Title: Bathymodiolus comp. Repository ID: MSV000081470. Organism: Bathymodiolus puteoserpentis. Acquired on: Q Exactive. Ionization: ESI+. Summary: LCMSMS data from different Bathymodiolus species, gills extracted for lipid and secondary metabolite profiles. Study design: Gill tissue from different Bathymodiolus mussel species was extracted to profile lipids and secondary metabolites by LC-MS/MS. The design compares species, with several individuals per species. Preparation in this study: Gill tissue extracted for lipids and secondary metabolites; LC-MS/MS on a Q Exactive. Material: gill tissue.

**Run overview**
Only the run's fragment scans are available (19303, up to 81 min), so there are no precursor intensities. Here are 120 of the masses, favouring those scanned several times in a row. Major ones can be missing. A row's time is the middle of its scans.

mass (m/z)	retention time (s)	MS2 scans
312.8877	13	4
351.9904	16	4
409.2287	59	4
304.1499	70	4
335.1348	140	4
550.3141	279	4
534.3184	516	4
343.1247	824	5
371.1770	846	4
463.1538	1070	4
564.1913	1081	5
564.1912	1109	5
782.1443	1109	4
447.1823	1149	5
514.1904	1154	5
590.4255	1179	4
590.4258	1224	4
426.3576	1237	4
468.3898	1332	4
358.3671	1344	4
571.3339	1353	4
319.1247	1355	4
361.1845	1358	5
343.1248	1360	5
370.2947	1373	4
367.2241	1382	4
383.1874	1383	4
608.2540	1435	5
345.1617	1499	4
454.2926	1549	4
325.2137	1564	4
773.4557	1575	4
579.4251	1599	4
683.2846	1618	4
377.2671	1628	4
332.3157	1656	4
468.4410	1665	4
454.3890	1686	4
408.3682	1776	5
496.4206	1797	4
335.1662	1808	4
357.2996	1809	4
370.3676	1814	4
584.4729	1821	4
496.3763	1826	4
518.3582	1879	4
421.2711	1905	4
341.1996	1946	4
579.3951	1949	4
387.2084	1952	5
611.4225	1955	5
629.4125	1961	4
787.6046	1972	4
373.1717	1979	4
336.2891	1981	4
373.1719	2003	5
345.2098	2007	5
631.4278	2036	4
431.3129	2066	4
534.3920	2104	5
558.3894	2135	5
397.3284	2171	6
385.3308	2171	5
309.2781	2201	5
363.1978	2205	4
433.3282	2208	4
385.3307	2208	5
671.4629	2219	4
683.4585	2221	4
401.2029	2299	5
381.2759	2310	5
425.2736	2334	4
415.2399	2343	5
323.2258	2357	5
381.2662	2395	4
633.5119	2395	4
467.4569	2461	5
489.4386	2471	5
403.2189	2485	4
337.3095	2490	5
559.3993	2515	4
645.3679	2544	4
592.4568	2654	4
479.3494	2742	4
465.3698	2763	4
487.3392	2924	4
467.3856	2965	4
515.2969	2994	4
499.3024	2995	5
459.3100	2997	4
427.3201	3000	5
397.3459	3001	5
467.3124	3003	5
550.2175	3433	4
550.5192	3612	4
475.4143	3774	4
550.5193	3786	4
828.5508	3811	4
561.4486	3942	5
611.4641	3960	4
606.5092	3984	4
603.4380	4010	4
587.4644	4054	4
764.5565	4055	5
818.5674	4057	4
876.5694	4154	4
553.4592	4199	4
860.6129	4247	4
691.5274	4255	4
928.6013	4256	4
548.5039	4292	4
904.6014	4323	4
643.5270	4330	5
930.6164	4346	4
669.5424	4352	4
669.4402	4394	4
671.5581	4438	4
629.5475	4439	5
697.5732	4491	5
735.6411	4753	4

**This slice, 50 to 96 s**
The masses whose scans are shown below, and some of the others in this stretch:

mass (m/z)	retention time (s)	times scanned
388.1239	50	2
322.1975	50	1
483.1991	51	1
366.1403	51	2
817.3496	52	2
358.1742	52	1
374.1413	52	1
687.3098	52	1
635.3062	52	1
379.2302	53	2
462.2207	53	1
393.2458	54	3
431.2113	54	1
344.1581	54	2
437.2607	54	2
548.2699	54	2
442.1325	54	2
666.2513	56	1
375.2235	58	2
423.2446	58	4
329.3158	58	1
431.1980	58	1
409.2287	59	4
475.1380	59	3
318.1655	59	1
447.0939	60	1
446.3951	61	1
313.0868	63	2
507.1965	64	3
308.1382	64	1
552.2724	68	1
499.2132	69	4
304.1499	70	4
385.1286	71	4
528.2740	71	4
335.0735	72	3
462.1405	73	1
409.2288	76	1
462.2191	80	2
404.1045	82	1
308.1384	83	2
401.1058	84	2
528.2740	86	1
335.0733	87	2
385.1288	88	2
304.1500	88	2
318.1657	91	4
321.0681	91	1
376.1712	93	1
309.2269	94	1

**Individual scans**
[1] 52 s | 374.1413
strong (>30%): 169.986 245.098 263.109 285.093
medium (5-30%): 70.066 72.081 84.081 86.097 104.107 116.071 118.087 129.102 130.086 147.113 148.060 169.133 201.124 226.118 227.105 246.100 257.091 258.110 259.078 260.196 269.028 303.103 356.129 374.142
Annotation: Small ions: 130.086 C6H12NO2+, 129.102 C6H13N2O+, 118.087 C5H12NO2+, 116.071 C5H10NO2+, 104.107 C5H14NO+, 86.097 C5H12N+, 84.081 C5H10N+, 72.081 C4H10N+, 70.066 C4H8N+.

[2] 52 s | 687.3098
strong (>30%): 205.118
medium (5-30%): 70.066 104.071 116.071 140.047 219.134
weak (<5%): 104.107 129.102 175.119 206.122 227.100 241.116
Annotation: Small ions: 116.071 C5H10NO2+, 104.071 C4H10NO2+, 70.066 C4H8N+.

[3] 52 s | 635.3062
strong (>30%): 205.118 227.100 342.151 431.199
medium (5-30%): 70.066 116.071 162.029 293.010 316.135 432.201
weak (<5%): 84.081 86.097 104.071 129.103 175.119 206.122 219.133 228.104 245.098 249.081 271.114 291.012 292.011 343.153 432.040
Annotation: Small ions: 116.071 C5H10NO2+, 70.066 C4H8N+.

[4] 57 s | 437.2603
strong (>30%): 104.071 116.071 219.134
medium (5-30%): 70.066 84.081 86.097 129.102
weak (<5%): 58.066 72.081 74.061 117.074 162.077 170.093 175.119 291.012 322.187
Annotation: Tentative formulas, best first: C18H37N4O8+ 0.38. Small ions: 129.102 C6H13N2O+, 116.071 C5H10NO2+, 104.071 C4H10NO2+, 86.097 C5H12N+, 84.081 C5H10N+, 70.066 C4H8N+.

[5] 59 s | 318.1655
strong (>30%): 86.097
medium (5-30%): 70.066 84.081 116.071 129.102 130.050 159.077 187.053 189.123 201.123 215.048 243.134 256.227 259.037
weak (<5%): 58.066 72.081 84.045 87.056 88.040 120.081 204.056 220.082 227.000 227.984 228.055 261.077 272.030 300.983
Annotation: Likely formula C13H23N3O6 ([M+H]+, ion C13H24N3O6+).
Peak assignments: 58.066 C3H8N+ | 70.066 C4H8N+ | 72.081 C4H10N+ | 84.045 C4H6NO+ | 84.081 C5H10N+ | 86.097 C5H12N+ | 116.071 C5H10NO2+ | 129.102 C6H13N2O+ (loss of C7H11NO5) | 130.050 C5H8NO3+ (loss of C8H16N2O3) | 159.077 C6H11N2O3+ (loss of C7H13NO3) | 189.123 C8H17N2O3+ (loss of C5H7NO3) | 201.123 C9H17N2O3+ (loss of C4H7NO3) | 243.134 C11H19N2O4+ (loss of C2H5NO2)

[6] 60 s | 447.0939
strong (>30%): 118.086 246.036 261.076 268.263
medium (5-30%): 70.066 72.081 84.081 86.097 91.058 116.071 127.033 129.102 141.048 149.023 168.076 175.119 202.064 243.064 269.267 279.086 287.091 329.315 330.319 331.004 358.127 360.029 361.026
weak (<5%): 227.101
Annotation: Tentative formulas, best first: C12H24N4O10PS+ 0.09. Small ions: 149.023 C8H5O3+, 129.102 C6H13N2O+, 118.086 C5H12NO2+, 116.071 C5H10NO2+, 86.097 C5H12N+, 84.081 C5H10N+, 72.081 C4H10N+, 70.066 C4H8N+.

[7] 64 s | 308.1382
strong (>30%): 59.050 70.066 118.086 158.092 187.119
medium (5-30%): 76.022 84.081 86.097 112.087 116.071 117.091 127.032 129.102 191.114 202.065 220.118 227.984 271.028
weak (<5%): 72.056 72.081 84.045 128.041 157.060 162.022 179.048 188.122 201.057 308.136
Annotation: Small ions: 158.092 C6H12N3O2+, 129.102 C6H13N2O+, 118.086 C5H12NO2+, 117.091 C6H13O2+, 116.071 C5H10NO2+, 112.087 C5H10N3+, 86.097 C5H12N+, 84.081 C5H10N+, 70.066 C4H8N+.

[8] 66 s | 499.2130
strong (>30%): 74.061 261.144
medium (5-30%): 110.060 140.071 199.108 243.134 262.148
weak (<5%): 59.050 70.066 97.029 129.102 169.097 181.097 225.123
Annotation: Tentative formulas, best first: C19H35N2O13+ 0.57. The first would be C19H34N2O13 as [M+H]+. If C19H35N2O13+: fragments: 261.144 C11H21N2O5+, 243.134 C11H19N2O4+, 199.108 C9H15N2O3+, 181.097 C9H13N2O2+, 140.071 C7H10NO2+, 110.060 C6H8NO+, 97.029 C5H5O2+, 74.061 C3H8NO+, 70.066 C4H8N+.

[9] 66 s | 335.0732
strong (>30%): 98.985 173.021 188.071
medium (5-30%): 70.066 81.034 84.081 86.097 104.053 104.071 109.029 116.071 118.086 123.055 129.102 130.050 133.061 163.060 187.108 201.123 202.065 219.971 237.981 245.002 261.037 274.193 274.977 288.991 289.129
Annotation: Neutral losses: C6H10O5 to 173.021. Small ions: 130.050 C5H8NO3+, 129.102 C6H13N2O+, 123.055 C6H7N2O+, 118.086 C5H12NO2+, 116.071 C5H10NO2+, 109.029 C6H5O2+, 104.071 C4H10NO2+, 86.097 C5H12N+, 84.081 C5H10N+, 81.034 C5H5O+, 70.066 C4H8N+.

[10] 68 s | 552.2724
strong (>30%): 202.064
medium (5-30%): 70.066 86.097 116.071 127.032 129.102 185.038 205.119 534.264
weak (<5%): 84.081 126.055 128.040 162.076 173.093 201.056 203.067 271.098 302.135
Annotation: Tentative formulas, best first: C27H42N3O7S+ 0.25. Neutral losses: H2O to 534.264. Small ions: 116.071 C5H10NO2+, 86.097 C5H12N+, 70.066 C4H8N+.

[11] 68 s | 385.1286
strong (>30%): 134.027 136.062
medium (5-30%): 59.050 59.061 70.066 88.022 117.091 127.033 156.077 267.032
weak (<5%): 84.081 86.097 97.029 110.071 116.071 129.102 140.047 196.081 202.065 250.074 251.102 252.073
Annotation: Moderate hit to S-adenosylhomocysteine, Nc1ncnc2c1ncn2C1OC(CSCCC(N)C(=O)O)C(O)C1O; C14H20N6O5S as [M+H]+. The formula is firmer than the structure. Class: Nucleosides, nucleotides, and analogues / 5-deoxyribonucleosides.
Peak assignments: 88.022 C3H6NS+ | 97.029 C5H5O2+ | 134.027 C4H8NO2S+

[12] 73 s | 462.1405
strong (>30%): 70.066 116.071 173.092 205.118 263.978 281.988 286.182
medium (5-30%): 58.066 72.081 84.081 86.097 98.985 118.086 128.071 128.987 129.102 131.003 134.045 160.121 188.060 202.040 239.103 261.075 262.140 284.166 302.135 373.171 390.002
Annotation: Tentative formulas, best first: C16H30KN3O8P+ 0.14. Small ions: 173.092 C7H13N2O3+, 129.102 C6H13N2O+, 128.071 C6H10NO2+, 118.086 C5H12NO2+, 116.071 C5H10NO2+, 86.097 C5H12N+, 84.081 C5H10N+, 72.081 C4H10N+, 70.066 C4H8N+.

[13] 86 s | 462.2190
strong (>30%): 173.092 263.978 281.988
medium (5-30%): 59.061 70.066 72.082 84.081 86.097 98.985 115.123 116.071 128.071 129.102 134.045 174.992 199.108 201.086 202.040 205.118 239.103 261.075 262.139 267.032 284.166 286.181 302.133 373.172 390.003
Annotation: Likely formula C18H31N5O9 ([M+H]+, ion C18H32N5O9+). Class: Carboxylic acids and derivatives.
Candidates for C18H31N5O9 [M+H]+, with the chance of each: 0.49 Ala-gamma-Glu-meso-Dap-Ala, CC(N)C(=O)NC(CCC(=O)NC(CCCC(N)C(=O)O)C(=O)NC(C)C(=O)O)C(=O)O | 0.51 something else
Peak assignments: 59.061 C2H7N2+ | 70.066 C4H8N+ | 72.082 C4H10N+ | 84.081 C5H10N+ | 86.097 C5H12N+ | 115.123 C6H15N2+ | 116.071 C5H10NO2+ | 128.071 C6H10NO2+ | 129.102 C6H13N2O+ | 134.045 C4H8NO4+ | 173.092 C7H13N2O3+ | 199.108 C9H15N2O3+ | 201.086 C6H11N5O3+• | 205.118 C8H17N2O4+ | 239.103 C11H15N2O4+ | 373.172 C15H25N4O7+ (loss of C3H7NO2)

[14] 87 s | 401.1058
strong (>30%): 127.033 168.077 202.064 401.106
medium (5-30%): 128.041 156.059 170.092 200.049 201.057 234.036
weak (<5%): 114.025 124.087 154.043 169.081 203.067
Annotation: Likely formula C14H20N6O4S2 ([M+H]+, ion C14H21N6O4S2+). Class: Carboxylic acids and derivatives.
Candidates for C14H20N6O4S2 [M+H]+, with the chance of each: 0.44 ovothiol A disulfide, Cn1cnc(SSc2ncn(C)c2CC(N)C(=O)O)c1CC(N)C(=O)O | 0.14 Cn1cnc(CC(N)C(=O)O)c1SSc1c(CC(N)C(=O)O)ncn1C | 0.42 something else
Peak assignments: 127.033 C5H7N2S+ | 156.059 C6H10N3S+ | 168.077 C7H10N3O2+ | 170.092 C7H12N3O2+ | 200.049 C7H10N3O2S+ | 202.064 C7H12N3O2S+ (loss of C7H9N3O2S) | 234.036 C7H12N3O2S2+ (loss of C7H9N3O2) | 401.106 precursor

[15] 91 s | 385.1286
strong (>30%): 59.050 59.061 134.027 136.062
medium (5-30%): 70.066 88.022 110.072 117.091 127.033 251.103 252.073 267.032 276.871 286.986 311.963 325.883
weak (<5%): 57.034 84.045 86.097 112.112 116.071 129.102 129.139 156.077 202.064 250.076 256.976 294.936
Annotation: [M+H]+ of C14H20N6O5S; best candidate, uncertain: S-adenosylhomocysteine, Nc1ncnc2c1ncn2C1OC(CSCCC(N)C(=O)O)C(O)C1O. Class: 5'-deoxyribonucleosides.
Candidates for C14H20N6O5S [M+H]+, with the chance of each: 0.62 S-adenosylhomocysteine, Nc1ncnc2c1ncn2C1OC(CSCCC(N)C(=O)O)C(O)C1O | 0.38 something else
Peak assignments: 59.050 C3H7O+ | 59.061 C2H7N2+ | 70.066 C4H8N+ | 86.097 C5H12N+ | 88.022 C3H6NS+ | 110.072 C5H8N3+ | 117.091 C6H13O2+ | 127.033 C5H7N2S+ | 129.102 C6H13N2O+ | 129.139 C7H17N2+ | 134.027 C4H8NO2S+ | 156.077 C6H10N3O2+ | 251.103 C12H15N2O4+ (loss of C2H6N4OS) | 252.073 C9H10N5O4+ (loss of C5H11NOS) | 267.032 C10H9N3O4S+•

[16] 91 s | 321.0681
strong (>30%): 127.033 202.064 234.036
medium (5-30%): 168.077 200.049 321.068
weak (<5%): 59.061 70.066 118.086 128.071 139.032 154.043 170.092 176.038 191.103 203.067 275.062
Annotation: Likely formula C10H16N4O4S2 ([M+H]+, ion C10H17N4O4S2+). Class: Carboxylic acids and derivatives.
Candidates for C10H16N4O4S2 [M+H]+, with the chance of each: 0.21 Cn1cnc(SSCC(N)C(=O)O)c1CC(N)C(=O)O (in silico) | 0.79 something else
Peak assignments: 127.033 C5H7N2S+ (loss of C5H10N2O4S) | 128.071 C6H10NO2+ (loss of C4H7N3O2S2) | 168.077 C7H10N3O2+ (loss of C3H7NO2S2) | 170.092 C7H12N3O2+ (loss of C3H5NO2S2) | 200.049 C7H10N3O2S+ (loss of C3H7NO2S) | 202.064 C7H12N3O2S+ (loss of C3H5NO2S) | 234.036 C7H12N3O2S2+ (loss of C3H5NO2) | 321.068 precursor

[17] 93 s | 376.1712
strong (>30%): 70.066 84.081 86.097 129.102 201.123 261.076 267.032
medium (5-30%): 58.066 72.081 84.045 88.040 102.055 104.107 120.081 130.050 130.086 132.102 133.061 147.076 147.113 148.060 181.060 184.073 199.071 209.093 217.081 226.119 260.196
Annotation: Likely formula C15H25N3O8 ([M+H]+, ion C15H26N3O8+).
Peak assignments: 58.066 C3H8N+ | 70.066 C4H8N+ | 72.081 C4H10N+ | 84.045 C4H6NO+ | 84.081 C5H10N+ | 86.097 C5H12N+ | 88.040 C3H6NO2+ | 102.055 C4H8NO2+ | 104.107 C5H14NO+ | 120.081 C8H10N+ | 129.102 C6H13N2O+ | 130.050 C5H8NO3+ | 130.086 C6H12NO2+ | 132.102 C6H14NO2+ | 133.061 C4H9N2O3+ | 147.076 C5H11N2O3+ | 147.113 C6H15N2O2+ | 148.060 C5H10NO4+ | 181.060 C8H9N2O3+ (loss of C7H17NO5) | 201.123 C9H17N2O3+ (loss of C6H9NO5) | 209.093 C10H13N2O3+ (loss of C5H13NO5) | 226.119 C10H16N3O3+ (loss of C5H10O5) | 261.076 C14H13O5+

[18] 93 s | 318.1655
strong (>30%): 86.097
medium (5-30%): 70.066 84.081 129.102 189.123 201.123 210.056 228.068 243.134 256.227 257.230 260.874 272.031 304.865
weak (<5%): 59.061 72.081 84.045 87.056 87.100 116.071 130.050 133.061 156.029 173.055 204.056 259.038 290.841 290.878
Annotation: Likely formula C13H23N3O6 ([M+H]+, ion C13H24N3O6+).
Peak assignments: 70.066 C4H8N+ | 84.045 C4H6NO+ | 84.081 C5H10N+ | 86.097 C5H12N+ | 129.102 C6H13N2O+ (loss of C7H11NO5) | 130.050 C5H8NO3+ (loss of C8H16N2O3) | 173.055 C6H9N2O4+ (loss of C7H15NO2) | 189.123 C8H17N2O3+ (loss of C5H7NO3) | 201.123 C9H17N2O3+ (loss of C4H7NO3) | 243.134 C11H19N2O4+ (loss of C2H5NO2)

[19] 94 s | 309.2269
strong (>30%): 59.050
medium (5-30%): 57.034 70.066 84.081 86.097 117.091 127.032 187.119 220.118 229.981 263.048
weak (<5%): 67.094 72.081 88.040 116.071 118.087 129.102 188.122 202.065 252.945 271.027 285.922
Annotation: [M+H]+ of C15H32O6; a weak lead is PPG (5), CC(O)COC(C)COC(C)COC(C)COC(C)CO or something close to it. This scan alone may not settle the call.
Candidates for C15H32O6 [M+H]+, with the chance of each: 0.39 PPG (5), CC(O)COC(C)COC(C)COC(C)COC(C)CO | 0.04 CC(O)COC(C)COCC(C)OCC(C)OCC(C)O | 0.57 something else
Peak assignments: 57.034 C3H5O+ | 59.050 C3H7O+ | 117.091 C6H13O2+ (loss of C9H20O4)

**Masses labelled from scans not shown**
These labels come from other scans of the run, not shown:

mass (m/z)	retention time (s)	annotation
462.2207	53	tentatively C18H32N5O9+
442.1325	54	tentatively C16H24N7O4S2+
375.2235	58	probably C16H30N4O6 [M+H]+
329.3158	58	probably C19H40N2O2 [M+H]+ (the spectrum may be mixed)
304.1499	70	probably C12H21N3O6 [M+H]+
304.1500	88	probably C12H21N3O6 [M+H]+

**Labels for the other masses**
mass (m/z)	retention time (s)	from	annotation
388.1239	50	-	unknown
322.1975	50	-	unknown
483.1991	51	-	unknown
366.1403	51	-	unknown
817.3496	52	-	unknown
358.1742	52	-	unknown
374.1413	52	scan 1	unknown
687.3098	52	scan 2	unknown
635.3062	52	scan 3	unknown
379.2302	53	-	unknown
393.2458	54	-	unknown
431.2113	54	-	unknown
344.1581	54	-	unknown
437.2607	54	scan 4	unknown
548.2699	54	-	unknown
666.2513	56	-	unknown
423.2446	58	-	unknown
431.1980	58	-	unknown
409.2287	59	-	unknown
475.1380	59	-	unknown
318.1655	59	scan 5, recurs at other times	probably C13H23N3O6 [M+H]+ (perhaps background, or a peak's tail)
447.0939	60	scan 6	unknown
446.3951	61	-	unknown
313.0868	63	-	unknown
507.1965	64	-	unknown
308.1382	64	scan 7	unknown
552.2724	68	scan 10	unknown
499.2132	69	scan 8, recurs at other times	unknown (perhaps background, or a peak's tail)
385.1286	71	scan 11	tentatively S-adenosylhomocysteine or an isomer, C14H20N6O5S [M+H]+
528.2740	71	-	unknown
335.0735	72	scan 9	unknown
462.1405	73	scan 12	unknown
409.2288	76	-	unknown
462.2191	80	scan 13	probably C18H31N5O9 [M+H]+
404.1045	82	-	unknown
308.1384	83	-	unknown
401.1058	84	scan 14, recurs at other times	probably C14H20N6O4S2 [M+H]+ (perhaps background, or a peak's tail)
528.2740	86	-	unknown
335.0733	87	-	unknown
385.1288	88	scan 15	tentatively S-adenosylhomocysteine, C14H20N6O5S [M+H]+
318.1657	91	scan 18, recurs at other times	probably C13H23N3O6 [M+H]+ (perhaps background, or a peak's tail)
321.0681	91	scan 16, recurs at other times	probably C10H16N4O4S2 [M+H]+ (perhaps background, or a peak's tail)
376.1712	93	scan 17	probably C15H25N3O8 [M+H]+
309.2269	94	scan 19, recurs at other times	tentatively PPG (5) or an isomer, C15H32O6 [M+H]+, usually a lab contaminant (perhaps background, or a peak's tail)